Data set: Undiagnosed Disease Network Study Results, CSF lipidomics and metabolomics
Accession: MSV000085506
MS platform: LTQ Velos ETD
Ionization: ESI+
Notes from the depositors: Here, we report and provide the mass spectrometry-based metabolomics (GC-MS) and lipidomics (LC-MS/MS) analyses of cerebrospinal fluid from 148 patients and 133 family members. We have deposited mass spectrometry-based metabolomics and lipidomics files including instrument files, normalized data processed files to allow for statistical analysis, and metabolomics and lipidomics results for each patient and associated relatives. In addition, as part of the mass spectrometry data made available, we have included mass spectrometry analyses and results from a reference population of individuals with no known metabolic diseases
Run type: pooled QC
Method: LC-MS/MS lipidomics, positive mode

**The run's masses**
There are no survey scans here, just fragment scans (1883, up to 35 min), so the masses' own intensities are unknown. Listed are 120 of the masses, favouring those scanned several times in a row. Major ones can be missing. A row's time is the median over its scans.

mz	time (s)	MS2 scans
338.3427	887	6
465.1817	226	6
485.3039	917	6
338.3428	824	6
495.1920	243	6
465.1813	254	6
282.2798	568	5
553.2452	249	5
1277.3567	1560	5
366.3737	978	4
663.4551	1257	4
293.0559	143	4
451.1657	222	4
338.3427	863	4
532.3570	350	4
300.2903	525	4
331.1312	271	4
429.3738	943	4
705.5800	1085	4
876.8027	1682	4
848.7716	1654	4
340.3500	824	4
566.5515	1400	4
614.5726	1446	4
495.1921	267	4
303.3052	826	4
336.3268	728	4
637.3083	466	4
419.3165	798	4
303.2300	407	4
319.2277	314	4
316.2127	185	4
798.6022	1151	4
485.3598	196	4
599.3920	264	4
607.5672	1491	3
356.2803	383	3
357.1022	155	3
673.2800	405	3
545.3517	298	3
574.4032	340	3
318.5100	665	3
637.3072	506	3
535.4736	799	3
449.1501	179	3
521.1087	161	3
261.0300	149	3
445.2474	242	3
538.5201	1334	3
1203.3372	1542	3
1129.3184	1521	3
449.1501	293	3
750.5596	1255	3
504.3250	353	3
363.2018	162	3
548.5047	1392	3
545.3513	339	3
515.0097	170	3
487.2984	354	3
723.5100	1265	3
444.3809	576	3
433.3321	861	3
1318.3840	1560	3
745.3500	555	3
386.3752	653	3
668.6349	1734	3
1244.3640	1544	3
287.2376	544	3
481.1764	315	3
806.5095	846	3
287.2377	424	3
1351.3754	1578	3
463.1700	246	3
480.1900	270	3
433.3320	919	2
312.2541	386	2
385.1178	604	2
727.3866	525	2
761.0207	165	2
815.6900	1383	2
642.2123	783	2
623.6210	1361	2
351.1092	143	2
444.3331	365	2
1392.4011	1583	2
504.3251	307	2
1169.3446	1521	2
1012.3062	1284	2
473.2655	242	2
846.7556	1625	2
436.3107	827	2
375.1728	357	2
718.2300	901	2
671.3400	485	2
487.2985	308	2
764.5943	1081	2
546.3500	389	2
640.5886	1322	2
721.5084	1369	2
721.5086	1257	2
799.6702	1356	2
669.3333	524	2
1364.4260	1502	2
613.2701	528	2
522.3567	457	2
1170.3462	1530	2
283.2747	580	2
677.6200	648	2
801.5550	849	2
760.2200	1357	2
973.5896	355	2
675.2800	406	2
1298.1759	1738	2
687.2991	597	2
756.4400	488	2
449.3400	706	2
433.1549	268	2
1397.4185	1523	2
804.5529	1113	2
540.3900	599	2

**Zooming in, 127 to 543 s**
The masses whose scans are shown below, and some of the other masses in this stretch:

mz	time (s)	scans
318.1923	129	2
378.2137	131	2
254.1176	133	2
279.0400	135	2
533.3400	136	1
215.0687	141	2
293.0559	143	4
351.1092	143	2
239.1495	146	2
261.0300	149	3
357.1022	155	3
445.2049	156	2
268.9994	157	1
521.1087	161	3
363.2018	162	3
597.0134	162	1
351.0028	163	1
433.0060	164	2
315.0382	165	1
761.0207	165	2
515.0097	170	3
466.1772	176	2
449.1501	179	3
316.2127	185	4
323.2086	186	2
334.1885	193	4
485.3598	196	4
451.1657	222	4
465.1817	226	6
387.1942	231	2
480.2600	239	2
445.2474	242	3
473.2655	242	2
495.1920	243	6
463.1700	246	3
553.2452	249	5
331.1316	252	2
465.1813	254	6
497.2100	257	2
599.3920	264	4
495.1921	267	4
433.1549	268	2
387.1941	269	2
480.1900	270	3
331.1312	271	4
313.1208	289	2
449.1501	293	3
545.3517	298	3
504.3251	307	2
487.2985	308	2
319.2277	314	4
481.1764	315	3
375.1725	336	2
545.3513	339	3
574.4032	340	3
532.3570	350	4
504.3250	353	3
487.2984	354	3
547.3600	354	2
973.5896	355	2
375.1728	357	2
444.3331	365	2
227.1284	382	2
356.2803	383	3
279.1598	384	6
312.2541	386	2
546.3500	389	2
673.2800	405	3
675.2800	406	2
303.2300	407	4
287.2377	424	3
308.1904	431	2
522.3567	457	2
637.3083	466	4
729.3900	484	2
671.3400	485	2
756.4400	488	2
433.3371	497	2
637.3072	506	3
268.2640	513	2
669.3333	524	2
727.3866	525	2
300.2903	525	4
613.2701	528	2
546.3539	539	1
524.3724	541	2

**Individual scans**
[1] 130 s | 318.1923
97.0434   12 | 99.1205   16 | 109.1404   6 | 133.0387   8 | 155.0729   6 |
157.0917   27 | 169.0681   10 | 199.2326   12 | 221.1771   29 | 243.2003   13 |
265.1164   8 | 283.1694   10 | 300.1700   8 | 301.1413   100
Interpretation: The ion is C15H28NO6+. This scan alone may not settle the call. Much of the strong signal is not assigned to this ion.

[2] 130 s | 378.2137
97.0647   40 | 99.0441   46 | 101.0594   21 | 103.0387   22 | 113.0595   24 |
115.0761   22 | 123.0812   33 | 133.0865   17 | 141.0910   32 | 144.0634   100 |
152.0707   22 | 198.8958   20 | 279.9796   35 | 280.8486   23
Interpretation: Best ion formula, uncertain: C17H32NO8+. This scan alone may not settle the call.

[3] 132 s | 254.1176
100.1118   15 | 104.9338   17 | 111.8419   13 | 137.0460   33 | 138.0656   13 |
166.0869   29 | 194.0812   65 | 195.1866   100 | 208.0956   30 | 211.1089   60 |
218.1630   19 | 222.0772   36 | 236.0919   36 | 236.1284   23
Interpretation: Fragments with one fitting formula: 166.0869 C9H12NO2+, 100.1118 C6H14N+.

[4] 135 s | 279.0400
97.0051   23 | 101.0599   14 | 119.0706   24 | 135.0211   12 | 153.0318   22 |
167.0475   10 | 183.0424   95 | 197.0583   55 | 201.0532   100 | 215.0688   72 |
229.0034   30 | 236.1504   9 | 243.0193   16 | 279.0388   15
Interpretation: Losses from the precursor: 2 H2O to 243.0193. Candidate ion formulas, none certain: C6H17O8P2+ 0.78. Top candidate: [M+H]+ of C6H16O8P2. Assuming C6H17O8P2+: fragment formulas: 243.0193 C6H13O6P2+, 229.0034 C5H11O6P2+, 197.0583 C6H14O5P+, 183.0424 C5H12O5P+, 167.0475 C5H12O4P+, 153.0318 C4H10O4P+, 135.0211 C4H8O3P+, 119.0706 C5H11O3+, 101.0599 C5H9O2+, 97.0051 CH6O3P+.

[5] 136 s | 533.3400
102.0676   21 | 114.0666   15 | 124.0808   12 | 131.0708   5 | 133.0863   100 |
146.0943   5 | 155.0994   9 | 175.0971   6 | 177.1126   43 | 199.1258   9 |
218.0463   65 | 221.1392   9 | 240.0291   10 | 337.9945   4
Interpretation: Fragments with one fitting formula: 133.0863 C6H13O3+, 114.0666 C4H8N3O+. Commonly read as 133.0863 (polyethylene glycol unit), though other structures fit.

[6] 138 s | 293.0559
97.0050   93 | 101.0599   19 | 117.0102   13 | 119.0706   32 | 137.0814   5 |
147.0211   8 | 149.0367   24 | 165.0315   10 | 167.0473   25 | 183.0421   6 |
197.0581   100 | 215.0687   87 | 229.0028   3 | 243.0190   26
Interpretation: Fragments with one fitting formula: 119.0706 C5H11O3+, 101.0599 C5H9O2+. Candidate ion formulas, none certain: C7H19O8P2+ 0.14.

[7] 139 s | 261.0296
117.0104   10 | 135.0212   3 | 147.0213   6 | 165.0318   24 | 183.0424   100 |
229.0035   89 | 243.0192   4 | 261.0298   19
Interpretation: Likely metal adduct ion. (p = 0.72)

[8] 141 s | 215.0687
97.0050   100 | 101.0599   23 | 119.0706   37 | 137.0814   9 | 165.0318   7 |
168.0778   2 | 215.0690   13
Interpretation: Best ion formula, uncertain: C6H16O6P+. (p = 0.68).
Peak assignments: 97.0050 = CH6O3P+ loss of C5H10O3 | 101.0599 = C5H9O2+ | 119.0706 = C5H11O3+ loss of CH5O3P | 165.0318 = C5H10O4P+ | 215.0690 = precursor

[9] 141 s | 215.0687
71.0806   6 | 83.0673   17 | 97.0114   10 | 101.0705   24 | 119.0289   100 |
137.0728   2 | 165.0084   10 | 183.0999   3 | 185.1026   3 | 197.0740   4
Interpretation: Best ion formula, uncertain: C11H12NaO3+. This scan alone may not settle the call. Much of the strong signal is not assigned to this ion.

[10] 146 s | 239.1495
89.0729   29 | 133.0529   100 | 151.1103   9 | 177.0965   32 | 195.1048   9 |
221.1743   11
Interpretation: The ion is C10H23O6+. This scan alone may not settle the call. Much of the strong signal is not assigned to this ion.

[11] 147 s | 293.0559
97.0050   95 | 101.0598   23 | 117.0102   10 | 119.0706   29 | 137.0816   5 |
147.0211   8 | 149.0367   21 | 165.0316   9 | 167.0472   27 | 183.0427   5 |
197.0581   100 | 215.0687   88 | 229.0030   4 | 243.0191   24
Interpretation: Fragments with one fitting formula: 119.0706 C5H11O3+, 101.0598 C5H9O2+. Candidate ion formulas, none certain: C7H19O8P2+ 0.43.

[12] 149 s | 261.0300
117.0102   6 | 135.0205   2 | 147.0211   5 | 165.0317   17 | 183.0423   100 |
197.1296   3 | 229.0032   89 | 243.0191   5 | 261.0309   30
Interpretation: Likely metal adduct ion. (p = 0.72)

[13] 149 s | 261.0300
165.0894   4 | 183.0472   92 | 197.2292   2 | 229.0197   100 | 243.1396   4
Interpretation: Likely metal adduct ion. This scan alone may not settle the call. (p = 0.71)

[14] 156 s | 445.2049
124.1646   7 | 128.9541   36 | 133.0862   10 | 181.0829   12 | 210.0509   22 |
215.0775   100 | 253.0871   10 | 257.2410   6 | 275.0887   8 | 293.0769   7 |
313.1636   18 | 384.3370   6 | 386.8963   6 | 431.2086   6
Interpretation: Losses from the precursor: C5H8O4 to 313.1636. Fragments with one fitting formula: 133.0862 C6H13O3+.

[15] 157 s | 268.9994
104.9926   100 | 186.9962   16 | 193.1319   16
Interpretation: Likely salt cluster ion: C6H9O6Na4+. This scan alone may not settle the call. (p = 0.90)

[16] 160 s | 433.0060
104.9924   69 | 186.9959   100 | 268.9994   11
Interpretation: Likely salt cluster ion: C10H15O10Na6+. (p = 0.87)

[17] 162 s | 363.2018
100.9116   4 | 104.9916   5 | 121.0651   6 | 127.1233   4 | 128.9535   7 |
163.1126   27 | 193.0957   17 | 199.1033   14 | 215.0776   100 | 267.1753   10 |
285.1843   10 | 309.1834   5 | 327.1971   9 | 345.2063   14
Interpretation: Fragments with one fitting formula: 163.1126 C11H15O+, 121.0651 C8H9O+.

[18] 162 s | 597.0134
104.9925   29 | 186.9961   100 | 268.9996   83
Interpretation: Likely salt cluster ion: C14H21O14Na8+. (p = 0.94)

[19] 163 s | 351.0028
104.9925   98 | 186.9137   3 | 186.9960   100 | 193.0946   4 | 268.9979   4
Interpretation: Likely salt cluster ion: C8H12O8Na5+. (p = 0.97)

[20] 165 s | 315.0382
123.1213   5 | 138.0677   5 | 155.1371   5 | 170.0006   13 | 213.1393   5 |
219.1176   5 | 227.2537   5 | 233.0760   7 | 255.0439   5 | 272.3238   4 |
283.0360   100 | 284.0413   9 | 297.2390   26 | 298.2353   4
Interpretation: Best ion formula, uncertain: C7H18NaO8P2+. This scan alone may not settle the call.

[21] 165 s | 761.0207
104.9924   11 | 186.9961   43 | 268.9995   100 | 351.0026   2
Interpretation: Likely salt cluster ion: C18H27O18Na10+. (p = 0.85)

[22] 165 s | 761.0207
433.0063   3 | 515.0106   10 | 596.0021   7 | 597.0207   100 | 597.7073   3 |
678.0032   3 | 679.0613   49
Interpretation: Likely salt cluster ion: C18H27O18Na10+. This scan alone may not settle the call. (p = 0.84)

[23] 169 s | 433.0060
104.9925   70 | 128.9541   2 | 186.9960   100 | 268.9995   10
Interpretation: Likely salt cluster ion: C10H15O10Na6+. (p = 0.87)

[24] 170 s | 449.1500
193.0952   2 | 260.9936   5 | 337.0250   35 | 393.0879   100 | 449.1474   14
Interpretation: Losses from the precursor: C4H8 to 393.0879. Candidate ion formulas, none certain: C20H25N4O6S+ 0.65. Top candidate: [M+H]+ of C20H24N4O6S. Assuming C20H25N4O6S+: assigned product ions: 393.0879 C16H17N4O6S+, 337.0250 C12H9N4O6S+, 260.9936 C6H5N4O6S+.

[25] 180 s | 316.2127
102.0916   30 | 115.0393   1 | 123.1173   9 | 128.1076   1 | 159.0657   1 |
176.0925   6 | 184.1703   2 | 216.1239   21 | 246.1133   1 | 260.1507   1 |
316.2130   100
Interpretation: Tentatively COC(=O)CCC(=O)OCCN1C(C)(C)CC(O)CC1(C)C (C16H29NO5, [M+H]+). (p = 0.62).
Peak assignments: 102.0916 = C5H12NO+ | 123.1173 = C9H15+ loss of C7H15NO5 | 128.1076 = C7H14NO+ loss of C9H16O4 | 176.0925 = C7H14NO4+ loss of C9H16O | 184.1703 = C11H22NO+ loss of C5H8O4 | 216.1239 = C10H18NO4+ loss of C6H12O | 316.2130 = precursor
Candidates for C16H29NO5 [M+H]+, with the chance of each: COC(=O)CCC(=O)OCCN1C(C)(C)CC(O)CC1(C)C: 0.62 | C=C(CC(=O)OC)OOCCN1C(C)(C)CC(O)CC1(C)C: 0.07 | COC(=O)CCC(=O)OCCN1C(C)(C)CCC(O)C1(C)C: 0.05 | other: 0.26

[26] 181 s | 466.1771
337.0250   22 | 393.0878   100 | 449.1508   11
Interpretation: Losses from the precursor: NH3 to 449.1508. Candidate ion formulas, none certain: C28H24N3O4+ 0.79. Assuming C28H24N3O4+: assigned product ions: 449.1508 C28H21N2O4+, 393.0878 C24H13N2O4+.

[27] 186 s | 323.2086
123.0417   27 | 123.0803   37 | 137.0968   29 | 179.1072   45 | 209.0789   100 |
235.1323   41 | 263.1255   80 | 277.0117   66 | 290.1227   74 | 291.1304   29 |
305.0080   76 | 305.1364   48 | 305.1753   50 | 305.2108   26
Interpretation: Fragments with one fitting formula: 137.0968 C9H13O+.

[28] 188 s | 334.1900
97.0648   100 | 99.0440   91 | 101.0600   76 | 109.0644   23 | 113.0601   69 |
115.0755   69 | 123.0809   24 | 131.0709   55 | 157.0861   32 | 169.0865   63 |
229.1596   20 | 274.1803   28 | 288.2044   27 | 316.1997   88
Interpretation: Fragments with one fitting formula: 157.0861 C8H13O3+, 131.0709 C6H11O3+, 123.0809 C8H11O+, 115.0755 C6H11O2+, 113.0601 C6H9O2+, 101.0600 C5H9O2+, 99.0440 C5H7O2+, 97.0648 C6H9O+.

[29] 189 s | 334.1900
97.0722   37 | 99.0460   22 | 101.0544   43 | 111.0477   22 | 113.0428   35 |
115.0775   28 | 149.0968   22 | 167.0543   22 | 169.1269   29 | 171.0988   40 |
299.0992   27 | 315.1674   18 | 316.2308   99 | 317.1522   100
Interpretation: Fragments with one fitting formula: 149.0968 C10H13O+.

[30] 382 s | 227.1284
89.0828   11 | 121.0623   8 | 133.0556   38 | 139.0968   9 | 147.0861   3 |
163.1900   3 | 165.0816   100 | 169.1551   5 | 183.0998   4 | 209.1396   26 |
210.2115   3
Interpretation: The ion is C12H19O4+. This scan alone may not settle the call. Much of the strong signal is not assigned to this ion.

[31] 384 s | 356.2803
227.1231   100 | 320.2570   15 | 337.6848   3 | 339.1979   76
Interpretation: Best ion formula, uncertain: C20H38NO4+. Much of the strong signal is not assigned to this ion.

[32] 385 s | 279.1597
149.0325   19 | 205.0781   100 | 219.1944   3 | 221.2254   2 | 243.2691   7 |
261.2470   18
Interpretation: Best ion formula, uncertain: C16H23O4+. Much of the strong signal is not assigned to this ion.

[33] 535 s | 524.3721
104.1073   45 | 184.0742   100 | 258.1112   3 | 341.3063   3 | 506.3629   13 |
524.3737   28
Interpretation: Lipid: LPC 18:0 (C26H54NO7P, [M+H]+).
Peak assignments: 104.1073 = C5H14NO+ | 184.0742 = C5H15NO4P+ | 506.3629 = C26H53NO6P+ loss of H2O | 524.3737 = precursor

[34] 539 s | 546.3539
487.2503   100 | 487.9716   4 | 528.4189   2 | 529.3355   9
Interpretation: Comes out with scan 33, and the two masses fit one molecule, C26H54NO7P, as [M+H]+ there and [M+Na]+ here. The ion is then C26H54NNaO7P+.

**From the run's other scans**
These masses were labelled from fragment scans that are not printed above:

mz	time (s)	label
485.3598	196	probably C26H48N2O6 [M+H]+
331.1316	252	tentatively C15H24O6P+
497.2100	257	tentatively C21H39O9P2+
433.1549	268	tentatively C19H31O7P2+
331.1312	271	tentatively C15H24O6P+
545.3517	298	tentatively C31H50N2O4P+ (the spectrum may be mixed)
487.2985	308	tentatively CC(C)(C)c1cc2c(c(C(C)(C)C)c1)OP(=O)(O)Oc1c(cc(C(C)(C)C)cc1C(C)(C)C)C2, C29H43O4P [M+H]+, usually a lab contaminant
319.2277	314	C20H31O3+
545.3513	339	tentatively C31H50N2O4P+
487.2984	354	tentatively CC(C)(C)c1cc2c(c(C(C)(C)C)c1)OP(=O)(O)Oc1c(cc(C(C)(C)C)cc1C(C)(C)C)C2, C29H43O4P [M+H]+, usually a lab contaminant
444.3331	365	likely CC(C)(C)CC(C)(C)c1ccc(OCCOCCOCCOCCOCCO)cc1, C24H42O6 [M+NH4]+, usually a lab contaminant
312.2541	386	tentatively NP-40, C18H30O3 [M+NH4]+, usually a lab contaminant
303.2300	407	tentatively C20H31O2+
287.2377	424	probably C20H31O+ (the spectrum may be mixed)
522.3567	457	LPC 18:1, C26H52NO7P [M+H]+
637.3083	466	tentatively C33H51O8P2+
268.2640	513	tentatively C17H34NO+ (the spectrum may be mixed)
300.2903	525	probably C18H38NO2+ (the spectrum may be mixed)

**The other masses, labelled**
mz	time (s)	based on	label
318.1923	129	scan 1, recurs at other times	probably C15H28NO6+ (the spectrum may be mixed) (perhaps background, or a peak's tail)
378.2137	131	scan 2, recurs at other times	tentatively C17H32NO8+ (perhaps background, or a peak's tail)
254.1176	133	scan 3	not assigned
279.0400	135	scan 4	not assigned
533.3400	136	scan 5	not assigned
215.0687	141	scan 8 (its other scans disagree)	tentatively C6H16O6P+
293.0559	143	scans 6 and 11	not assigned
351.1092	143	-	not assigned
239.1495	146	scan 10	probably C10H23O6+ (the spectrum may be mixed)
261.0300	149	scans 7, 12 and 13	probably a metal adduct ion
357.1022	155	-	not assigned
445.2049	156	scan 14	not assigned
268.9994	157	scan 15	probably a salt cluster ion
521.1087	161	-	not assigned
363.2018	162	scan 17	not assigned
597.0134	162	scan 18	probably a salt cluster ion
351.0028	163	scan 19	probably a salt cluster ion
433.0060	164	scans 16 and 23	probably a salt cluster ion
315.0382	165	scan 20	tentatively C7H18NaO8P2+
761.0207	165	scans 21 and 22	probably a salt cluster ion
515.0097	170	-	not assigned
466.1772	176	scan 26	not assigned
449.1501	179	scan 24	not assigned
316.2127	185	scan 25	tentatively COC(=O)CCC(=O)OCCN1C(C)(C)CC(O)CC1(C)C, C16H29NO5 [M+H]+, usually a lab contaminant
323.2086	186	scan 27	not assigned
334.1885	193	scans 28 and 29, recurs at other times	not assigned (perhaps background, or a peak's tail)
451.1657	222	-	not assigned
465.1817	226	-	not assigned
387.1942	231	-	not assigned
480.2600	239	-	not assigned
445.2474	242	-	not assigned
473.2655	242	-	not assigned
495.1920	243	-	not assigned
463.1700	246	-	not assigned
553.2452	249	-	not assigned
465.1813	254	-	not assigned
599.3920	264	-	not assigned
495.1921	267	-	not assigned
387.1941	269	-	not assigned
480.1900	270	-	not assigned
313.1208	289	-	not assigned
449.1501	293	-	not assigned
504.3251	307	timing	probably [M+NH4]+ of the molecule that gives 487.2985 (C29H43O4P), usually a lab contaminant
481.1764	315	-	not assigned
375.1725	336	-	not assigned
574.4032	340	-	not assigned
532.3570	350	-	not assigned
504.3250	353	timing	probably [M+NH4]+ of the molecule that gives 487.2984 (C29H43O4P), usually a lab contaminant
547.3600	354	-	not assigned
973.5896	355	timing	probably [2M+H]+ of the molecule that gives 487.2984 (C29H43O4P), usually a lab contaminant
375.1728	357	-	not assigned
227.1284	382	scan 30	probably C12H19O4+ (the spectrum may be mixed)
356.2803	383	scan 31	tentatively C20H38NO4+ (the spectrum may be mixed)
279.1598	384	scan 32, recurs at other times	tentatively C16H23O4+ (the spectrum may be mixed) (perhaps background, or a peak's tail)
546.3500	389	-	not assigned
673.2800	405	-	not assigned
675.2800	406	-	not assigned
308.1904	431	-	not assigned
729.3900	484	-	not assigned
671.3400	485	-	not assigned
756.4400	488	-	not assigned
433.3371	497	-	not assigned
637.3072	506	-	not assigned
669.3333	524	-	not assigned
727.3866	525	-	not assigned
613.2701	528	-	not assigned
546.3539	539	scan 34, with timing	probably [M+Na]+ of the molecule that gives 524.3724 (LPC 18:0)
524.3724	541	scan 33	LPC 18:0, C26H54NO7P [M+H]+

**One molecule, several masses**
- At 308 s, 2 masses probably come from one molecule, tentatively CC(C)(C)c1cc2c(c(C(C)(C)C)c1)OP(=O)(O)Oc1c(cc(C(C)(C)C)cc1C(C)(C)C)C2 (C29H43O4P), usually a lab contaminant: 487.2985 [M+H]+ and 504.3251 [M+NH4]+.
- At 354 s, 3 masses probably come from one molecule, tentatively CC(C)(C)c1cc2c(c(C(C)(C)C)c1)OP(=O)(O)Oc1c(cc(C(C)(C)C)cc1C(C)(C)C)C2 (C29H43O4P), usually a lab contaminant: 487.2984 [M+H]+, 504.3250 [M+NH4]+ and 973.5896 [2M+H]+.
- At 541 s, 2 masses probably come from one molecule, LPC 18:0 (C26H54NO7P): 524.3724 [M+H]+ and 546.3539 [M+Na]+.